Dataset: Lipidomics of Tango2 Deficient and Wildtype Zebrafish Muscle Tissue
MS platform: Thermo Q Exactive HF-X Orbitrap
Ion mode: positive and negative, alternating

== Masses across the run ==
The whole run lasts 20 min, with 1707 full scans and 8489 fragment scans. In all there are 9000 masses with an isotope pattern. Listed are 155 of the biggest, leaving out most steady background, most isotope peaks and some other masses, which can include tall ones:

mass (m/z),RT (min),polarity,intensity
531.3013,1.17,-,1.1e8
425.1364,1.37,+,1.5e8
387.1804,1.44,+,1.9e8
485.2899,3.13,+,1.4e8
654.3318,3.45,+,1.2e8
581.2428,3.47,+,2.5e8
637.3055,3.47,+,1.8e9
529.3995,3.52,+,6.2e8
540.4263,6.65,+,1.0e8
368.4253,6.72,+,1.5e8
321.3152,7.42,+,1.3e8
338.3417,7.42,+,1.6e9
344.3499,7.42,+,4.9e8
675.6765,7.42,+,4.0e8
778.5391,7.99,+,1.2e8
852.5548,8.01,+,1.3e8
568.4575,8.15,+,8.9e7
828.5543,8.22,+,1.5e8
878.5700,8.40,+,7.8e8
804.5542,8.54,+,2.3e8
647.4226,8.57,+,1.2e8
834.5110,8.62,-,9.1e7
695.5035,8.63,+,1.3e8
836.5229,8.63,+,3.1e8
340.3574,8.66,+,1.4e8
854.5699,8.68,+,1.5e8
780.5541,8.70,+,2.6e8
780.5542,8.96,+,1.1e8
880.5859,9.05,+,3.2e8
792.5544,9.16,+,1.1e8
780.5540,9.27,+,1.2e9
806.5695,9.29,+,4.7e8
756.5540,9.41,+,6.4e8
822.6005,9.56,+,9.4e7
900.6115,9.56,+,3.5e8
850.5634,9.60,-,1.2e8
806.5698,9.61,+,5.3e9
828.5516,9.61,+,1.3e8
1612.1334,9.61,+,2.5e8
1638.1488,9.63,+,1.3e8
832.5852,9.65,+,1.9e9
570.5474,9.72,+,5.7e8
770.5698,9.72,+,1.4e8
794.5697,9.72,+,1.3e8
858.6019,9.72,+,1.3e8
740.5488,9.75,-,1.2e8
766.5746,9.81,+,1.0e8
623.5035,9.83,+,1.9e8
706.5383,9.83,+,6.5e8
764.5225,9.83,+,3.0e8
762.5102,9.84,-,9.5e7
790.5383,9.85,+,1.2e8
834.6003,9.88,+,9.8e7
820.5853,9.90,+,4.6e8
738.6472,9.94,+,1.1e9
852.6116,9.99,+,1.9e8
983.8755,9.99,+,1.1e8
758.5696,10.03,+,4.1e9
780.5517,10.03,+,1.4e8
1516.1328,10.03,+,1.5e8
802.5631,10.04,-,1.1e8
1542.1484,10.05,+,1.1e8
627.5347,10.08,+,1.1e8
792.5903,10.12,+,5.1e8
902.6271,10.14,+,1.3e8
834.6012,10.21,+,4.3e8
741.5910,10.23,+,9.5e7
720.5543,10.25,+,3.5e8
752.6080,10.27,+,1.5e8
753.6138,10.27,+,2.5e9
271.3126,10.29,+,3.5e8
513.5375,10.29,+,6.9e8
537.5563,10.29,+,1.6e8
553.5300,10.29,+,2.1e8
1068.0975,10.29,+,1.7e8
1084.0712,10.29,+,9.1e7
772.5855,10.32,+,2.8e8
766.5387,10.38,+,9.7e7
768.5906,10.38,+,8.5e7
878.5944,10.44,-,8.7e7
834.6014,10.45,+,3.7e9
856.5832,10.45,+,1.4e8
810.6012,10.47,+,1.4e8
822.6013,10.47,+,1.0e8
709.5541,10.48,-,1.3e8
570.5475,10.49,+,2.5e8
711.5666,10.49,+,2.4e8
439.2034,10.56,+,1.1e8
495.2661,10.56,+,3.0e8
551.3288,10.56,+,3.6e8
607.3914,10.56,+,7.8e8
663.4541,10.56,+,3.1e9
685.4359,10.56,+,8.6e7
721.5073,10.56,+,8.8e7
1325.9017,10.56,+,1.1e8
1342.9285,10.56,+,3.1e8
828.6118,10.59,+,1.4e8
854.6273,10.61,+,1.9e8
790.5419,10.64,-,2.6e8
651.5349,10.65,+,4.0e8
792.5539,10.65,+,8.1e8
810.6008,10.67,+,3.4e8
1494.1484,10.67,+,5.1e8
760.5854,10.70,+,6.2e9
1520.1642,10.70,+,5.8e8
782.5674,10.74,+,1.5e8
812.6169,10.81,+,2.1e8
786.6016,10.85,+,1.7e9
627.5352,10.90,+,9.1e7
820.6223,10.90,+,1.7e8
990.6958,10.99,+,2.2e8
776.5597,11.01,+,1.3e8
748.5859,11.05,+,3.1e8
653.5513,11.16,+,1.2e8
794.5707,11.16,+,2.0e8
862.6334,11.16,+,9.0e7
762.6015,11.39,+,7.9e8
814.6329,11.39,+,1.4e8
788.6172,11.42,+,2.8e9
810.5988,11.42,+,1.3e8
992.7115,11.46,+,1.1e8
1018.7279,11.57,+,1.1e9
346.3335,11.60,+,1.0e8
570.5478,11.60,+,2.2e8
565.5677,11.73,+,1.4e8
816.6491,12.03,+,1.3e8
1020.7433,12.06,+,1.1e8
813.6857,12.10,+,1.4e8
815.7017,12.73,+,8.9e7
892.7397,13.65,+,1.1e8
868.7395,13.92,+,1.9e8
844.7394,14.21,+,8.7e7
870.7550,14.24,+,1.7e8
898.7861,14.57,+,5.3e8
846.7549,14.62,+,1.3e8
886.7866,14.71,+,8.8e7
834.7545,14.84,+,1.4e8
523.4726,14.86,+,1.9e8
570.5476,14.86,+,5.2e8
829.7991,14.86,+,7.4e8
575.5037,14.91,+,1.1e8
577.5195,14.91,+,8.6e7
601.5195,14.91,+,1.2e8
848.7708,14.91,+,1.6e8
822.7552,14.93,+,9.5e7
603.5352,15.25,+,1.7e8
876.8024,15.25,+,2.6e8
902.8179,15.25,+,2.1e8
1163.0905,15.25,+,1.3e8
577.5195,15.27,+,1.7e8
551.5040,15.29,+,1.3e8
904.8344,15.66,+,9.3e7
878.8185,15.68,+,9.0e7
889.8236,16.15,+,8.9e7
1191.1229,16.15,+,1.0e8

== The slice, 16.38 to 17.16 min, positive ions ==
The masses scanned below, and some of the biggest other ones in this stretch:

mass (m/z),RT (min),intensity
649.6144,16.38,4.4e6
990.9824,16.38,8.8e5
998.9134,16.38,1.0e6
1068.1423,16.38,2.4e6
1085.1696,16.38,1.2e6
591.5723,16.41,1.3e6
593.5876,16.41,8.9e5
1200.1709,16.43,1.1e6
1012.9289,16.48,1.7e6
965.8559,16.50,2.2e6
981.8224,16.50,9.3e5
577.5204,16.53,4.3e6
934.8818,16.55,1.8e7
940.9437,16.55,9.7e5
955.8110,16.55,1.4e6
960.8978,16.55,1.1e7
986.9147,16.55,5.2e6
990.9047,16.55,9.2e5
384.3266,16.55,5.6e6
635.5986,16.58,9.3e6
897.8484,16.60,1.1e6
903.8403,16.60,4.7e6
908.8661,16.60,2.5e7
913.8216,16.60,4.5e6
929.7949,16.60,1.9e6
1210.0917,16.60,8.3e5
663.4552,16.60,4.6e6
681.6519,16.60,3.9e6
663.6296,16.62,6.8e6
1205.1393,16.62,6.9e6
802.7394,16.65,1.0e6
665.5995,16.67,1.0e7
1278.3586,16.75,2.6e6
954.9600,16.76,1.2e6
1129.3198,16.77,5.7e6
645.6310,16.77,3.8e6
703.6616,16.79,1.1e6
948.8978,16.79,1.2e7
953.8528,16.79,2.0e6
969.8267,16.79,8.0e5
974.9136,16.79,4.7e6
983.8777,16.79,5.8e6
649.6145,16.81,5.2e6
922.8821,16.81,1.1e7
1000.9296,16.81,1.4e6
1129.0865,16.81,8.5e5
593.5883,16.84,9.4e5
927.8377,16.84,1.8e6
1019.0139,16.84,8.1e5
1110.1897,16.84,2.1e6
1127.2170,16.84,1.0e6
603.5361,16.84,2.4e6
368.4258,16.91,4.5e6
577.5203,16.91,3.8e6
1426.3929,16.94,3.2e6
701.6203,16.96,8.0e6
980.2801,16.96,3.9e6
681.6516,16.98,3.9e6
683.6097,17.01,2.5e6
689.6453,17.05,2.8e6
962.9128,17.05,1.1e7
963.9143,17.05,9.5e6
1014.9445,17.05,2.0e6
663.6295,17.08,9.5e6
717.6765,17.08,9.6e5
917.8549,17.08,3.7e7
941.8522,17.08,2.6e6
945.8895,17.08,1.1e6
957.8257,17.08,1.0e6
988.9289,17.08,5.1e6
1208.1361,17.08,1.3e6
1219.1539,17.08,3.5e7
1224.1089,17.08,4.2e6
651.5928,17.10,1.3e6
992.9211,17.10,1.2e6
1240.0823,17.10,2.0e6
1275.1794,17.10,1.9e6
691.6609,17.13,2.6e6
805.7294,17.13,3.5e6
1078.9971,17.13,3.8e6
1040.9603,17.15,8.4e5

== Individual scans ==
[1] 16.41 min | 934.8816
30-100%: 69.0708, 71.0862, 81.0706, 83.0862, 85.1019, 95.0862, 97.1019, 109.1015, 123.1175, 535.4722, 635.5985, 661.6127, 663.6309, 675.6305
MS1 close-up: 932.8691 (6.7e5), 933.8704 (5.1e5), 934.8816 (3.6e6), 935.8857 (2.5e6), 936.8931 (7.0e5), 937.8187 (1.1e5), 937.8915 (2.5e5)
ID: The ion is C59H116NO6+. Likely class: Glycerolipids.
Peaks: 69.0708 = C5H9+; 71.0862 = C5H11+; 81.0706 = C6H9+; 83.0862 = C6H11+; 85.1019 = C6H13+; 95.0862 = C7H11+; 97.1019 = C7H13+; 109.1015 = C8H13+; 123.1175 = C9H15+; 635.5985 = C41H79O4+; 663.6309 = C43H83O4+; 675.6305 = C44H83O4+

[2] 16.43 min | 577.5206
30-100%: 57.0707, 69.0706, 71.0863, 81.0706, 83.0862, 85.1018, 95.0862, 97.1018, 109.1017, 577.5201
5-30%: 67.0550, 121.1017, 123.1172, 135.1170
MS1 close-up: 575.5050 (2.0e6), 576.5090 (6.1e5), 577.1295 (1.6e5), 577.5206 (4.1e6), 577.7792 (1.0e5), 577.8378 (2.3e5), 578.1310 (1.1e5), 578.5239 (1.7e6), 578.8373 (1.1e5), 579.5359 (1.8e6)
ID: The ion is C37H69O4+.
Peaks: 57.0707 = C4H9+; 67.0550 = C5H7+; 69.0706 = C5H9+; 71.0863 = C5H11+; 81.0706 = C6H9+; 83.0862 = C6H11+; 85.1018 = C6H13+; 95.0862 = C7H11+; 97.1018 = C7H13+; 109.1017 = C8H13+; 121.1017 = C9H13+; 123.1172 = C9H15+; 135.1170 = C10H15+; 577.5201 = C37H69O4+ precursor

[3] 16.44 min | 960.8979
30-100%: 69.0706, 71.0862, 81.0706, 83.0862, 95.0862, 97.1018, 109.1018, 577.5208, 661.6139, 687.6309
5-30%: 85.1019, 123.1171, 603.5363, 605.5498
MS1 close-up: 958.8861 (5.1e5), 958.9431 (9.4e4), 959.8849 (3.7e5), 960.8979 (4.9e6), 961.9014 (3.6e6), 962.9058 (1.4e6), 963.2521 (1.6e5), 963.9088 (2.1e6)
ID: Lipid: TG 58:2 (C61H114O6, [M+NH4]+).
Peaks: 69.0706 = C5H9+; 71.0862 = C5H11+; 81.0706 = C6H9+; 83.0862 = C6H11+; 85.1019 = C6H13+; 95.0862 = C7H11+; 97.1018 = C7H13+; 109.1018 = C8H13+; 123.1171 = C9H15+; 577.5208 = C37H69O4+; 603.5363 = C39H71O4+; 661.6139 = C43H81O4+; 687.6309 = C45H83O4+

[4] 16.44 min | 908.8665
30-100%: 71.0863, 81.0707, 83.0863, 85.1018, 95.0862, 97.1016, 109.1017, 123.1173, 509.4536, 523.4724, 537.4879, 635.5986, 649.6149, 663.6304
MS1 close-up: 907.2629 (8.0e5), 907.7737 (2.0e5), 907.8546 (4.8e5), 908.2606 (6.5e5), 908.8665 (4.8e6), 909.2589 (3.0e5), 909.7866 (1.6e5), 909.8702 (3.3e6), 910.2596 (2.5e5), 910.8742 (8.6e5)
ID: triacylglycerol; TG 54:0; C57H110O6; [M+NH4]+.
Peaks: 71.0863 = C5H11+; 81.0707 = C6H9+; 83.0863 = C6H11+; 85.1018 = C6H13+; 95.0862 = C7H11+; 97.1016 = C7H13+; 109.1017 = C8H13+; 123.1173 = C9H15+; 523.4724 = C33H63O4+; 635.5986 = C41H79O4+; 649.6149 = C42H81O4+; 663.6304 = C43H83O4+

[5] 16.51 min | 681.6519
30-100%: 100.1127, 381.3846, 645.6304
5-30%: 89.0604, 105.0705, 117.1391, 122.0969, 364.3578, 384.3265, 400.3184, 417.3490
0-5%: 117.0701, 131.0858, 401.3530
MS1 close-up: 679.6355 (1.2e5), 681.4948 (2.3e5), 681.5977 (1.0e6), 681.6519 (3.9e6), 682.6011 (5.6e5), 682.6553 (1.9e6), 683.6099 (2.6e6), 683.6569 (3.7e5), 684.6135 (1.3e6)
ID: Likely formula C42H84N2O4 ([M+H]+, ion C42H85N2O4+).
Peaks: 100.1127 = C6H14N+; 105.0705 = C8H9+; 117.1391 = C6H17N2+; 122.0969 = C8H12N+; 364.3578 = C24H46NO+; 381.3846 = C24H49N2O+; 645.6304 = C42H81N2O2+ (2 H2O lost)

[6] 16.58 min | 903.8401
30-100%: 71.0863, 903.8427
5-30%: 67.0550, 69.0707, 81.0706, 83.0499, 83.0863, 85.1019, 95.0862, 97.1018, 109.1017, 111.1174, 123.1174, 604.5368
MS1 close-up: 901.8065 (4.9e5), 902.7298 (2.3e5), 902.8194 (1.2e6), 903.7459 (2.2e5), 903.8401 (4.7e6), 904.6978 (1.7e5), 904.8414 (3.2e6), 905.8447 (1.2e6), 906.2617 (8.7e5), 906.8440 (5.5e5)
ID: Ion formula probably C58H111O6+. This ion alone may not settle the call.
Peaks: 67.0550 = C5H7+; 69.0707 = C5H9+; 71.0863 = C5H11+; 81.0706 = C6H9+; 83.0499 = C5H7O+; 83.0863 = C6H11+; 85.1019 = C6H13+; 95.0862 = C7H11+; 97.1018 = C7H13+; 109.1017 = C8H13+; 111.1174 = C8H15+; 123.1174 = C9H15+; 903.8427 = C58H111O6+ precursor

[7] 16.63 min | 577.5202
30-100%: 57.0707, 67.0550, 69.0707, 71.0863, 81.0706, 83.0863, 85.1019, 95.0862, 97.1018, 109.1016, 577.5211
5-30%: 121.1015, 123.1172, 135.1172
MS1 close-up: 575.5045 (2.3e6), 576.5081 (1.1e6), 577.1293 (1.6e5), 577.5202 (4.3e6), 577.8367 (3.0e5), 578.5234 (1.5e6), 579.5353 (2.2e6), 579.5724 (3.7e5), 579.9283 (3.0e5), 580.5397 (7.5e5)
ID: The ion is C37H69O4+. Likely class: Glycerolipids.
Peaks: 57.0707 = C4H9+; 67.0550 = C5H7+; 69.0707 = C5H9+; 71.0863 = C5H11+; 81.0706 = C6H9+; 83.0863 = C6H11+; 85.1019 = C6H13+; 95.0862 = C7H11+; 97.1018 = C7H13+; 109.1016 = C8H13+; 121.1015 = C9H13+; 123.1172 = C9H15+; 135.1172 = C10H15+; 577.5211 = C37H69O4+ precursor

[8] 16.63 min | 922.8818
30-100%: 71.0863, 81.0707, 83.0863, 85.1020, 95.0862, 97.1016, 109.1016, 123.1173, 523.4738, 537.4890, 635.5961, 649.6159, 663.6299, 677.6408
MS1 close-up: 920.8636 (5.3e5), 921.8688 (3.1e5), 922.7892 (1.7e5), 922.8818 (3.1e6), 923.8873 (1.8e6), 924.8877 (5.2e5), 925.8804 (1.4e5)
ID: [M+NH4]+ of TG 55:0, C58H112O6 (rule-based lipid annotation). Sum composition; the individual chains are not resolved.
Peaks: 71.0863 = C5H11+; 81.0707 = C6H9+; 83.0863 = C6H11+; 85.1020 = C6H13+; 95.0862 = C7H11+; 97.1016 = C7H13+; 109.1016 = C8H13+; 123.1173 = C9H15+; 523.4738 = C33H63O4+; 537.4890 = C34H65O4+; 649.6159 = C42H81O4+; 663.6299 = C43H83O4+

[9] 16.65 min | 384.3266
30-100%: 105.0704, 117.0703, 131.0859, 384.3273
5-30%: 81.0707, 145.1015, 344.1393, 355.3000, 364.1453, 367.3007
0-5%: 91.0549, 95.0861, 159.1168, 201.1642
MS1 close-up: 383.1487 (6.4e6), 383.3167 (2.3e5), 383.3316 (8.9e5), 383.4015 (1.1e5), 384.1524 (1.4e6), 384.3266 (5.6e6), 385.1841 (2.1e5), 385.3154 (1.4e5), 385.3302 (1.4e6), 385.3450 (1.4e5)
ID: Ion formula probably C26H42NO+. May be an in-source fragment.
Peaks: 81.0707 = C6H9+; 91.0549 = C7H7+; 95.0861 = C7H11+; 105.0704 = C8H9+; 117.0703 = C9H9+; 131.0859 = C10H11+; 145.1015 = C11H13+; 159.1168 = C12H15+; 201.1642 = C15H21+ (C11H21NO lost); 355.3000 = C25H39O+ (CH3N lost); 367.3007 = C26H39O+ (NH3 lost); 384.3273 = C26H42NO+ precursor

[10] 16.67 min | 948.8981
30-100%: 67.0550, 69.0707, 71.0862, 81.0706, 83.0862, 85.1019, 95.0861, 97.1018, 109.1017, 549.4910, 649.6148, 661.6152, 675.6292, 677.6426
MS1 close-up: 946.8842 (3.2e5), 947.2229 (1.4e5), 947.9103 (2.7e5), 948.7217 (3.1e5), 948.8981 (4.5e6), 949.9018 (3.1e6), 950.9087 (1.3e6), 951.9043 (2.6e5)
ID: The ion is C60H118NO6+. Likely class: Glycerolipids.
Peaks: 67.0550 = C5H7+; 69.0707 = C5H9+; 71.0862 = C5H11+; 81.0706 = C6H9+; 83.0862 = C6H11+; 85.1019 = C6H13+; 95.0861 = C7H11+; 97.1018 = C7H13+; 109.1017 = C8H13+; 549.4910 = C35H65O4+; 649.6148 = C42H81O4+; 661.6152 = C43H81O4+; 675.6292 = C44H83O4+

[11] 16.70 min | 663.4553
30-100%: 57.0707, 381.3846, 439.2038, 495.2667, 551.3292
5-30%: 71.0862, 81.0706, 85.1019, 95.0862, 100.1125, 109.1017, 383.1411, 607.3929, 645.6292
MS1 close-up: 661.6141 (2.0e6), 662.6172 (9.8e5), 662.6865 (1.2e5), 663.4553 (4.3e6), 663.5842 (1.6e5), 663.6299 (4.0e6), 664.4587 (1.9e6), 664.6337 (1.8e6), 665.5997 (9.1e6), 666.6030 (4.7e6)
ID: Tentatively Tris(2,4-di-tert-butylphenyl)phosphate, CC(C)(C)c1ccc(OP(=O)(Oc2ccc(C(C)(C)C)cc2C(C)(C)C)Oc2ccc(C(C)(C)C)cc2C(C)(C)C)c(C(C)(C)C)c1 or a related isomer (C42H63O4P, [M+H]+). This scan alone may not settle the call.
Peaks: 57.0707 = C4H9+; 71.0862 = C5H11+; 81.0706 = C6H9+; 85.1019 = C6H13+; 95.0862 = C7H11+; 109.1017 = C8H13+; 383.1411 = C22H24O4P+; 439.2038 = C26H32O4P+; 495.2667 = C30H40O4P+ (C12H24 lost); 551.3292 = C34H48O4P+ (C8H16 lost); 607.3929 = C38H56O4P+ (C4H8 lost)
Possible structures for C42H63O4P [M+H]+ (probability): Tris(2,4-di-tert-butylphenyl)phosphate, CC(C)(C)c1ccc(OP(=O)(Oc2ccc(C(C)(C)C)cc2C(C)(C)C)Oc2ccc(C(C)(C)C)cc2C(C)(C)C)c(C(C)(C)C)c1 0.14; tris(3,5-ditert-butylphenyl) phosphate, CC(C)(C)c1cc(OP(=O)(Oc2cc(C(C)(C)C)cc(C(C)(C)C)c2)Oc2cc(C(C)(C)C)cc(C(C)(C)C)c2)cc(C(C)(C)C)c1 0.03; not listed 0.83

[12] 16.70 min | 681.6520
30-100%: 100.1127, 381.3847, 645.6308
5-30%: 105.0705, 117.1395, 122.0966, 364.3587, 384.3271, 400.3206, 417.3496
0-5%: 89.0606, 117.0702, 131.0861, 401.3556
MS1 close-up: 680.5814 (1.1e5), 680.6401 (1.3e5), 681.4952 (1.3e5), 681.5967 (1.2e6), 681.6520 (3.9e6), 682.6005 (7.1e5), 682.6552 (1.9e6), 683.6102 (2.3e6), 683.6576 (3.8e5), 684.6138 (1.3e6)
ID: Likely formula C42H84N2O4 ([M+H]+, ion C42H85N2O4+).
Peaks: 100.1127 = C6H14N+; 105.0705 = C8H9+; 117.0702 = C9H9+; 117.1395 = C6H17N2+; 122.0966 = C8H12N+; 131.0861 = C10H11+; 364.3587 = C24H46NO+; 381.3847 = C24H49N2O+; 645.6308 = C42H81N2O2+ (2 H2O lost)

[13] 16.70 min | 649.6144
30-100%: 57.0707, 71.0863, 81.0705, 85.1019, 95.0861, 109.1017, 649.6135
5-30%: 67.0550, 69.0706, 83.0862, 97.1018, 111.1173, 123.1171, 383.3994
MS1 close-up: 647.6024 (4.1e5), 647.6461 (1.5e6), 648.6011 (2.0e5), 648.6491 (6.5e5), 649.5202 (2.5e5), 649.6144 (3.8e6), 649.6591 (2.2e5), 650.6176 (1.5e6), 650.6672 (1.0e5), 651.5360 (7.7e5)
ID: Comes out with scan 8, which has this ion among its fragments, so it may be a piece formed before the scan. Without that clue: Ion formula probably C42H81O4+.
Peaks: 57.0707 = C4H9+; 67.0550 = C5H7+; 69.0706 = C5H9+; 71.0863 = C5H11+; 81.0705 = C6H9+; 83.0862 = C6H11+; 85.1019 = C6H13+; 95.0861 = C7H11+; 97.1018 = C7H13+; 109.1017 = C8H13+; 111.1173 = C8H15+; 123.1171 = C9H15+; 649.6135 = C42H81O4+ precursor

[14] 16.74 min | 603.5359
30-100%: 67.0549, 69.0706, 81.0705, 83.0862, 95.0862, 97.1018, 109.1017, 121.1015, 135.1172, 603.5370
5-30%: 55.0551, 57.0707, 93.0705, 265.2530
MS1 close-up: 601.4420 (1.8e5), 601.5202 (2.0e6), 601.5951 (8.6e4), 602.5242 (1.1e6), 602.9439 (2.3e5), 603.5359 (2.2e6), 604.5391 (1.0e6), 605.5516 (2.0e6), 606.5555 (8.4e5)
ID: The ion is C39H71O4+.
Peaks: 55.0551 = C4H7+; 57.0707 = C4H9+; 67.0549 = C5H7+; 69.0706 = C5H9+; 81.0705 = C6H9+; 83.0862 = C6H11+; 93.0705 = C7H9+; 95.0862 = C7H11+; 97.1018 = C7H13+; 109.1017 = C8H13+; 121.1015 = C9H13+; 135.1172 = C10H15+; 265.2530 = C18H33O+; 603.5370 = C39H71O4+ precursor

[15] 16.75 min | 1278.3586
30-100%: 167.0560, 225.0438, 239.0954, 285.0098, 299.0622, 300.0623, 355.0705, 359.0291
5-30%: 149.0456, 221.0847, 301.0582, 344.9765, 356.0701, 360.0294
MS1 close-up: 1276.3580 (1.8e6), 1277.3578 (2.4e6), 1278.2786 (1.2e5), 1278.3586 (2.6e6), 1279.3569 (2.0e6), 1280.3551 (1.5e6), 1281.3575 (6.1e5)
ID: Unknown.

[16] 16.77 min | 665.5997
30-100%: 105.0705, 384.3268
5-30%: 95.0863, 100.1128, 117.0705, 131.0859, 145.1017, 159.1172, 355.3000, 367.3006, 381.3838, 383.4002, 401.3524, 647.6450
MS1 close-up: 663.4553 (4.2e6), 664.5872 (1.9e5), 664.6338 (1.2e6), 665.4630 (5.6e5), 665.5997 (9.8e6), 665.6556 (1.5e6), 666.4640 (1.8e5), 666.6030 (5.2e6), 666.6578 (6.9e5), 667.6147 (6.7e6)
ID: Ion formula probably C44H77N2O2+.
Peaks: 95.0863 = C7H11+; 100.1128 = C6H14N+; 105.0705 = C8H9+; 117.0705 = C9H9+; 131.0859 = C10H11+; 145.1017 = C11H13+; 159.1172 = C12H15+; 355.3000 = C25H39O+; 367.3006 = C26H39O+; 383.4002 = C24H51N2O+; 384.3268 = C26H42NO+
Possible structures for C44H76N2O2 [M+H]+ (probability): CCCCCCCCC=CCCCCCCCC(=O)NCc1cccc(CNC(=O)CCCCCCCC=CCCCCCCCC)c1 0.08; CCCCCCCCC=CCCCCCCCC(=O)NCc1ccc(CNC(=O)CCCCCCCC=CCCCCCCCC)cc1 0.05; not listed 0.87

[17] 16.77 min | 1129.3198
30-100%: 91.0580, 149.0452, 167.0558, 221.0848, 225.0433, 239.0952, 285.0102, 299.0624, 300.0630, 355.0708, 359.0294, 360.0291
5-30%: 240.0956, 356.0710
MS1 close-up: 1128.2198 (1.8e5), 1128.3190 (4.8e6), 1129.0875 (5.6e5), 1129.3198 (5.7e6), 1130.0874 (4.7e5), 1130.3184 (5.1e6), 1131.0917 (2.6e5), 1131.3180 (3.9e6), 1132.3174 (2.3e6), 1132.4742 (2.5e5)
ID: Small ions: 149.0452 C5H9O5+.

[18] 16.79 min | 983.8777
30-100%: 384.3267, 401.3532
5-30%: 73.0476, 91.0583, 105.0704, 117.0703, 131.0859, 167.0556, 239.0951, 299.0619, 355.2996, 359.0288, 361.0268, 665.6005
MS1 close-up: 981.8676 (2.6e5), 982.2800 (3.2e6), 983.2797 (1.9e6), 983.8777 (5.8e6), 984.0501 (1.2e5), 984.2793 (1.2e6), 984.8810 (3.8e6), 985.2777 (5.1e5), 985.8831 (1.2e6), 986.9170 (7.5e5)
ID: Small ions: 131.0859 C10H11+, 117.0703 C9H9+, 105.0704 C8H9+.

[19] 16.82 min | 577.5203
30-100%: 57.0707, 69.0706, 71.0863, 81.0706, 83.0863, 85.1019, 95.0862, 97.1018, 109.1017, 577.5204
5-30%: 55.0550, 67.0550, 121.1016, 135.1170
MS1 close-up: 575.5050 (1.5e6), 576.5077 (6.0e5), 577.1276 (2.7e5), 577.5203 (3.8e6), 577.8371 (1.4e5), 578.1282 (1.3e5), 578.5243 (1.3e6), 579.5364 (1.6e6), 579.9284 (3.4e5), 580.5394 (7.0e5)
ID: The ion is C37H69O4+. Likely class: Glycerolipids.
Peaks: 55.0550 = C4H7+; 57.0707 = C4H9+; 67.0550 = C5H7+; 69.0706 = C5H9+; 71.0863 = C5H11+; 81.0706 = C6H9+; 83.0863 = C6H11+; 85.1019 = C6H13+; 95.0862 = C7H11+; 97.1018 = C7H13+; 109.1017 = C8H13+; 121.1016 = C9H13+; 135.1170 = C10H15+; 577.5204 = C37H69O4+ precursor

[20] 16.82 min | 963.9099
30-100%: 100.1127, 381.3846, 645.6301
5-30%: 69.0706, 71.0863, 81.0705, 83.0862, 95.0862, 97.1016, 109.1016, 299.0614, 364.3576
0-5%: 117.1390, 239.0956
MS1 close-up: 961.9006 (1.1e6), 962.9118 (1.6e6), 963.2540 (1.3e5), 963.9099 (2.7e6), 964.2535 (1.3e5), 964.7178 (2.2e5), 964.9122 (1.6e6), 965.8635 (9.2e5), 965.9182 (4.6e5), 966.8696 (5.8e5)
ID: Ion formula probably C60H119N2O6+. This ion alone may not settle the call.
Peaks: 69.0706 = C5H9+; 71.0863 = C5H11+; 81.0705 = C6H9+; 83.0862 = C6H11+; 95.0862 = C7H11+; 97.1016 = C7H13+; 100.1127 = C6H14N+; 109.1016 = C8H13+; 117.1390 = C6H17N2+; 364.3576 = C24H46NO+; 381.3846 = C24H49N2O+; 645.6301 = C42H81N2O2+

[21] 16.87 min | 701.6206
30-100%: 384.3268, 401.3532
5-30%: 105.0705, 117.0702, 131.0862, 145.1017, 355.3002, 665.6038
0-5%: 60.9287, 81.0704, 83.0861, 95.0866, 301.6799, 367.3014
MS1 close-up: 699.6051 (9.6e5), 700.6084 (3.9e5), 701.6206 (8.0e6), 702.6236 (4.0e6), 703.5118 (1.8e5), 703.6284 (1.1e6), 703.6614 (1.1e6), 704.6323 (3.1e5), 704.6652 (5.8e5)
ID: Ion formula probably C44H81N2O4+. Likely class: Fatty Acyls.
Peaks: 105.0705 = C8H9+; 117.0702 = C9H9+; 131.0862 = C10H11+; 145.1017 = C11H13+; 355.3002 = C25H39O+; 384.3268 = C26H42NO+; 401.3532 = C26H45N2O+
Possible structures for C44H80N2O4 [M+H]+ (probability): CCCCCCC(O)CCCCCCCCCCC(=O)NCc1cccc(CNC(=O)CCCCCCCCCCC(O)CCCCCC)c1 0.32; not listed 0.68

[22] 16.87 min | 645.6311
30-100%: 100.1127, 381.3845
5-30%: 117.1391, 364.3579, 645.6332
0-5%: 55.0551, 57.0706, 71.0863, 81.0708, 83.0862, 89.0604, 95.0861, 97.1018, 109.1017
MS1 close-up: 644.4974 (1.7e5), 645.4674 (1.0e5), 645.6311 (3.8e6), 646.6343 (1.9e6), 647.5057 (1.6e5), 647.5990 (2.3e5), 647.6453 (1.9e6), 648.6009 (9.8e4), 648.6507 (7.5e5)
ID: Tentatively N-[6-[[(Z)-octadec-9-enoyl]amino]hexyl]octadec-9-enamide, CCCCCCCCC=CCCCCCCCC(=O)NCCCCCCNC(=O)CCCCCCCC=CCCCCCCCC or a related isomer (C42H80N2O2, [M+H]+).
Peaks: 83.0862 = C6H11+; 100.1127 = C6H14N+; 117.1391 = C6H17N2+; 364.3579 = C24H46NO+; 381.3845 = C24H49N2O+; 645.6332 = C42H81N2O2+ precursor
Possible structures for C42H80N2O2 [M+H]+ (probability): N-[6-[[(Z)-octadec-9-enoyl]amino]hexyl]octadec-9-enamide, CCCCCCCCC=CCCCCCCCC(=O)NCCCCCCNC(=O)CCCCCCCC=CCCCCCCCC 0.44; not listed 0.56

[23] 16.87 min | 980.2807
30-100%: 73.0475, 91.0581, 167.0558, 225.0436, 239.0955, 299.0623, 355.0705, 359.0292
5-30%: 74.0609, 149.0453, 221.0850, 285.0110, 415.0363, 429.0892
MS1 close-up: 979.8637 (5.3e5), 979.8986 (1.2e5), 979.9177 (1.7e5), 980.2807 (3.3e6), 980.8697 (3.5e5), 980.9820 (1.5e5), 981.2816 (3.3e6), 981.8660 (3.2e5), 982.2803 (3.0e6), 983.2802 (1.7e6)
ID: Reads as siloxane background ion.

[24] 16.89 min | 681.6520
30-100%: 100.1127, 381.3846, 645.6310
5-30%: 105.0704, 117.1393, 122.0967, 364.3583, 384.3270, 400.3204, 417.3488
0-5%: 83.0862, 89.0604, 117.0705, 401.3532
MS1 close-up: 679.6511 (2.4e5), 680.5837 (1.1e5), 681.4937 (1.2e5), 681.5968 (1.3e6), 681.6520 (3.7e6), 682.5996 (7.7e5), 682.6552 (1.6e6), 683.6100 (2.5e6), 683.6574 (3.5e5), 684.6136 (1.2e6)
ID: Likely formula C42H84N2O4 ([M+H]+, ion C42H85N2O4+). Likely class: Fatty Acyls.
Peaks: 100.1127 = C6H14N+; 105.0704 = C8H9+; 117.1393 = C6H17N2+; 122.0967 = C8H12N+; 364.3583 = C24H46NO+; 381.3846 = C24H49N2O+; 645.6310 = C42H81N2O2+ (2 H2O lost)

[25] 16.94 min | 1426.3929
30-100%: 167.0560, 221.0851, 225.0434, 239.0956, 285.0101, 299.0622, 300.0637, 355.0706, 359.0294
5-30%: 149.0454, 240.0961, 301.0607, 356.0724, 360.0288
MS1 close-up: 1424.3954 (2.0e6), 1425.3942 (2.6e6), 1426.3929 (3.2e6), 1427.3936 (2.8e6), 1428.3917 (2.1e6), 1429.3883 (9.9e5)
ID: Small ions: 149.0454 C5H9O5+.

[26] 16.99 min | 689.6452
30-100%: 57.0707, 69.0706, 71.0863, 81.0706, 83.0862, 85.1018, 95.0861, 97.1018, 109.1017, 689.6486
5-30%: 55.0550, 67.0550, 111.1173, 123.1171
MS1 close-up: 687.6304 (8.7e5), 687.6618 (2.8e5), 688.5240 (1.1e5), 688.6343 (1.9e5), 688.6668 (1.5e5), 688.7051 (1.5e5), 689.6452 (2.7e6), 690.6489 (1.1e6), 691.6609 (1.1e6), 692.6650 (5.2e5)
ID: Ion formula probably C45H85O4+.
Peaks: 55.0550 = C4H7+; 57.0707 = C4H9+; 67.0550 = C5H7+; 69.0706 = C5H9+; 71.0863 = C5H11+; 81.0706 = C6H9+; 83.0862 = C6H11+; 85.1018 = C6H13+; 95.0861 = C7H11+; 97.1018 = C7H13+; 109.1017 = C8H13+; 111.1173 = C8H15+; 123.1171 = C9H15+; 689.6486 = C45H85O4+ precursor

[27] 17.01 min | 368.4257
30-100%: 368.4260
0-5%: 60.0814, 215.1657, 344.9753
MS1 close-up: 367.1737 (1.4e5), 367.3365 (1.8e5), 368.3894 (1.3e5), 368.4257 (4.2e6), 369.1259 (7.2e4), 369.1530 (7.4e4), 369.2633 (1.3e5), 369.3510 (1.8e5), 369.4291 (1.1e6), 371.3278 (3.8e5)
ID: Ion formula probably C25H54N+. This scan alone may not settle the call.

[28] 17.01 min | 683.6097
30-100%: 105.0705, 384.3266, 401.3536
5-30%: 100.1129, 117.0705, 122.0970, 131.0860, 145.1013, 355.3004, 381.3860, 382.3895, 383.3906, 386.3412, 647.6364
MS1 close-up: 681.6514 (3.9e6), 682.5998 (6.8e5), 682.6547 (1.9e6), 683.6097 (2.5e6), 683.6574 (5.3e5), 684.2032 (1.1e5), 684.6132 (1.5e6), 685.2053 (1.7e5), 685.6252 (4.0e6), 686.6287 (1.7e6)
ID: Formula candidates: C44H79N2O3+, score 0.88. If right, neutral C44H78N2O3, [M+H]+. Assuming C44H79N2O3+: peaks explained: 401.3536 C26H45N2O+, 384.3266 C26H42NO+, 383.3906 C25H51O2+, 381.3860 C24H49N2O+, 355.3004 C25H39O+, 145.1013 C11H13+, 131.0860 C10H11+, 122.0970 C8H12N+, 117.0705 C9H9+, 105.0705 C8H9+, 100.1129 C6H14N+.

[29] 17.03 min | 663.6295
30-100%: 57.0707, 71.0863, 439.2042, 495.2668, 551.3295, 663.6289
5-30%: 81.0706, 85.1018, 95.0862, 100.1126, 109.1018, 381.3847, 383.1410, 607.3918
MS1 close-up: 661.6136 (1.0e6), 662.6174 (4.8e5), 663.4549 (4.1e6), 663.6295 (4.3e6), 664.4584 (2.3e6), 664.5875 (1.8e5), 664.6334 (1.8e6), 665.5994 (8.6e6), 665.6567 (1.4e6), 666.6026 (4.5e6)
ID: Ion formula probably C43H83O4+. This scan alone may not settle the call. Some main peaks are unassigned, so the spectrum may be mixed.

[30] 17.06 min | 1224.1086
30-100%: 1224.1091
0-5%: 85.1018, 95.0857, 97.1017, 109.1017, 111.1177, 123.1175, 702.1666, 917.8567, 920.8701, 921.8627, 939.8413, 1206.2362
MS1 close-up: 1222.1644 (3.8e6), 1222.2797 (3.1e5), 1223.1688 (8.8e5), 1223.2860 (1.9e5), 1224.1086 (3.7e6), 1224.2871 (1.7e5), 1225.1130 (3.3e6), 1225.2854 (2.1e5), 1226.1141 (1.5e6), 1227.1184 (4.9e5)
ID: Small ions: 123.1175 C9H15+, 111.1177 C8H15+, 109.1017 C8H13+, 97.1017 C7H13+, 95.0857 C7H11+, 85.1018 C6H13+.

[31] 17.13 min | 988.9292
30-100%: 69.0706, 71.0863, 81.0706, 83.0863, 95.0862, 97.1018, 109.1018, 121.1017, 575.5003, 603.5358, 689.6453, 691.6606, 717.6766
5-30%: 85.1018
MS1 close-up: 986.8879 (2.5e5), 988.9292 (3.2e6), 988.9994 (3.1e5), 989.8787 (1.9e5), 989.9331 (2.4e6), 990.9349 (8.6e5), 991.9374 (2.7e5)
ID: [M+NH4]+ of TG 60:2, C63H118O6 (rule-based lipid annotation).
Peaks: 69.0706 = C5H9+; 71.0863 = C5H11+; 81.0706 = C6H9+; 83.0863 = C6H11+; 85.1018 = C6H13+; 95.0862 = C7H11+; 97.1018 = C7H13+; 109.1018 = C8H13+; 121.1017 = C9H13+; 603.5358 = C39H71O4+; 689.6453 = C45H85O4+; 691.6606 = C45H87O4+; 717.6766 = C47H89O4+

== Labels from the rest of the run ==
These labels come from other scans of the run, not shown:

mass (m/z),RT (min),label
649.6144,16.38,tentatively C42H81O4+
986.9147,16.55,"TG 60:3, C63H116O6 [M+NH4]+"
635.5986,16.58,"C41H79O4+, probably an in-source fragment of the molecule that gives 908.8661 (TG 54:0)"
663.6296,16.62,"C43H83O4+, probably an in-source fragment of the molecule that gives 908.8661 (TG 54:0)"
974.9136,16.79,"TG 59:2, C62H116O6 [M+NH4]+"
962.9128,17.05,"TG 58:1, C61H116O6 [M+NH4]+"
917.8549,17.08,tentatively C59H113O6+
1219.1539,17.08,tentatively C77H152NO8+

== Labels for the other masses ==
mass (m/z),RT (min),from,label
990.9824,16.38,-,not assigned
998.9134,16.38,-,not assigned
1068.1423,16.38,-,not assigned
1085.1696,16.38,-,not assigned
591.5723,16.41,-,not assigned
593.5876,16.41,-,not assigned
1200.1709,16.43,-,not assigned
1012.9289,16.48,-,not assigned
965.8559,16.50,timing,probably [M+Na]+ of the molecule that gives 960.8978 (TG 58:2)
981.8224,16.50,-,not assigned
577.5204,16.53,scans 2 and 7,C37H69O4+
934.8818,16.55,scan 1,C59H116NO6+
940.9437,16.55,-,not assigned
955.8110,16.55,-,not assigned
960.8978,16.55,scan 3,"TG 58:2, C61H114O6 [M+NH4]+"
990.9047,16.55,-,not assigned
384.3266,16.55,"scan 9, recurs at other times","tentatively C26H42NO+ (perhaps background, or a peak's tail)"
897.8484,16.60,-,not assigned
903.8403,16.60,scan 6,tentatively C58H111O6+
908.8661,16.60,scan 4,"TG 54:0, C57H110O6 [M+NH4]+"
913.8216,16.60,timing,probably [M+Na]+ of the molecule that gives 908.8661 (TG 54:0)
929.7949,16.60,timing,probably [M+K]+ of the molecule that gives 908.8661 (TG 54:0)
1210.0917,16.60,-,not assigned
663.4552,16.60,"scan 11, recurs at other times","tentatively Tris(2,4-di-tert-butylphenyl)phosphate or an isomer, C42H63O4P [M+H]+, usually a lab contaminant (perhaps background, or a peak's tail)"
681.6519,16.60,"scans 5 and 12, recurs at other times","probably C42H84N2O4 [M+H]+ (perhaps background, or a peak's tail)"
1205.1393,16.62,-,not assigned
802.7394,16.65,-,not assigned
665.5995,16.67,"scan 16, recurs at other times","tentatively C44H77N2O2+ (perhaps background, or a peak's tail)"
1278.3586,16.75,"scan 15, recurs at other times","not assigned (perhaps background, or a peak's tail)"
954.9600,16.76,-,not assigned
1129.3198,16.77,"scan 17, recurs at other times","not assigned (perhaps background, or a peak's tail)"
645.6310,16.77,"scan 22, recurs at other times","tentatively N-[6-[[(Z)-octadec-9-enoyl]amino]hexyl]octadec-9-enamide or an isomer, C42H80N2O2 [M+H]+, usually a lab contaminant (perhaps background, or a peak's tail)"
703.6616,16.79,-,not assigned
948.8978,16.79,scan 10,"C60H118NO6+, which with 953.8528 and 969.8267 fits [M+NH4]+ of C60H114O6"
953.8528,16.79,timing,probably [M+Na]+ of the molecule that gives 948.8978 (C60H114O6)
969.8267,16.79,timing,probably [M+K]+ of the molecule that gives 948.8978 (C60H114O6)
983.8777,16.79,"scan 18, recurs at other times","not assigned (perhaps background, or a peak's tail)"
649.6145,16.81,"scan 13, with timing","C42H81O4+, probably an in-source fragment of the molecule that gives 922.8821 (TG 55:0)"
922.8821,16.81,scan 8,"TG 55:0, C58H112O6 [M+NH4]+"
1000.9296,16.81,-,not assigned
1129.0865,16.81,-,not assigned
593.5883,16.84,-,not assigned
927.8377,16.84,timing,probably [M+Na]+ of the molecule that gives 922.8821 (TG 55:0)
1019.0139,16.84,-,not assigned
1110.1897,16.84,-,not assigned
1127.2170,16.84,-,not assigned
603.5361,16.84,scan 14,C39H71O4+
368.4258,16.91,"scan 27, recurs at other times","tentatively C25H54N+ (perhaps background, or a peak's tail)"
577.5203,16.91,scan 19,C37H69O4+
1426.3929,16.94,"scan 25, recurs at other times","not assigned (perhaps background, or a peak's tail)"
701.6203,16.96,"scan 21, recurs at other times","tentatively C44H81N2O4+ (perhaps background, or a peak's tail)"
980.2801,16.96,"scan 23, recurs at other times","probably a siloxane background ion (perhaps background, or a peak's tail)"
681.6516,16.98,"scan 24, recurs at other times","probably C42H84N2O4 [M+H]+ (perhaps background, or a peak's tail)"
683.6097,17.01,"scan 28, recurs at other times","not assigned (perhaps background, or a peak's tail)"
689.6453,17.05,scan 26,tentatively C45H85O4+
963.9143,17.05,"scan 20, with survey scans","probably an isotope peak of 962.9128, and not the ion that its scan alone suggests"
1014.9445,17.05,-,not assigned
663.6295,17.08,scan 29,tentatively C43H83O4+ (the spectrum may be mixed)
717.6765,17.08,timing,probably an in-source fragment of the molecule that gives 988.9289 (TG 60:2)
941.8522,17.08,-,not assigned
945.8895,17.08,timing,probably [M+H]+ of the molecule that gives 962.9128 (TG 58:1)
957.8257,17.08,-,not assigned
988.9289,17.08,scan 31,"TG 60:2, C63H118O6 [M+NH4]+"
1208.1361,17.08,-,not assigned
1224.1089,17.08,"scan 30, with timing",probably [M+Na]+ of the molecule that gives 1219.1539 (tentatively C77H148O8)
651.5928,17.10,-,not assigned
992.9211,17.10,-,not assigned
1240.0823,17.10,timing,probably [M+K]+ of the molecule that gives 1219.1539 (tentatively C77H148O8)
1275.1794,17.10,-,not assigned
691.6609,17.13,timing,probably an in-source fragment of the molecule that gives 988.9289 (TG 60:2)
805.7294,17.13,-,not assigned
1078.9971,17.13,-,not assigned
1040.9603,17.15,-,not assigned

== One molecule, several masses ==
- At 16.55 min, 2 masses probably come from one molecule, TG 58:2 (C61H114O6): 960.8978 [M+NH4]+ and 965.8559 [M+Na]+.
- At 16.60 min, 5 masses probably come from one molecule, TG 54:0 (C57H110O6): 908.8661 [M+NH4]+, 913.8216 [M+Na]+, 929.7949 [M+K]+, 635.5986 fragment and 663.6296 fragment.
- At 16.79 min, 3 masses probably come from one molecule, C60H114O6: 948.8978 [M+NH4]+, 953.8528 [M+Na]+ and 969.8267 [M+K]+.
- At 16.81 min, 3 masses probably come from one molecule, TG 55:0 (C58H112O6): 922.8821 [M+NH4]+, 927.8377 [M+Na]+ and 649.6145 fragment.
- At 17.05 min, 2 masses probably come from one molecule, TG 58:1 (C61H116O6): 962.9128 [M+NH4]+ and 945.8895 [M+H]+.
- At 17.08 min, 3 masses probably come from one molecule, TG 60:2 (C63H118O6): 988.9289 [M+NH4]+, 691.6609 fragment and 717.6765 fragment.
- At 17.08 min, 3 masses probably come from one molecule, C77H148O8: 1219.1539 [M+NH4]+, 1224.1089 [M+Na]+ and 1240.0823 [M+K]+.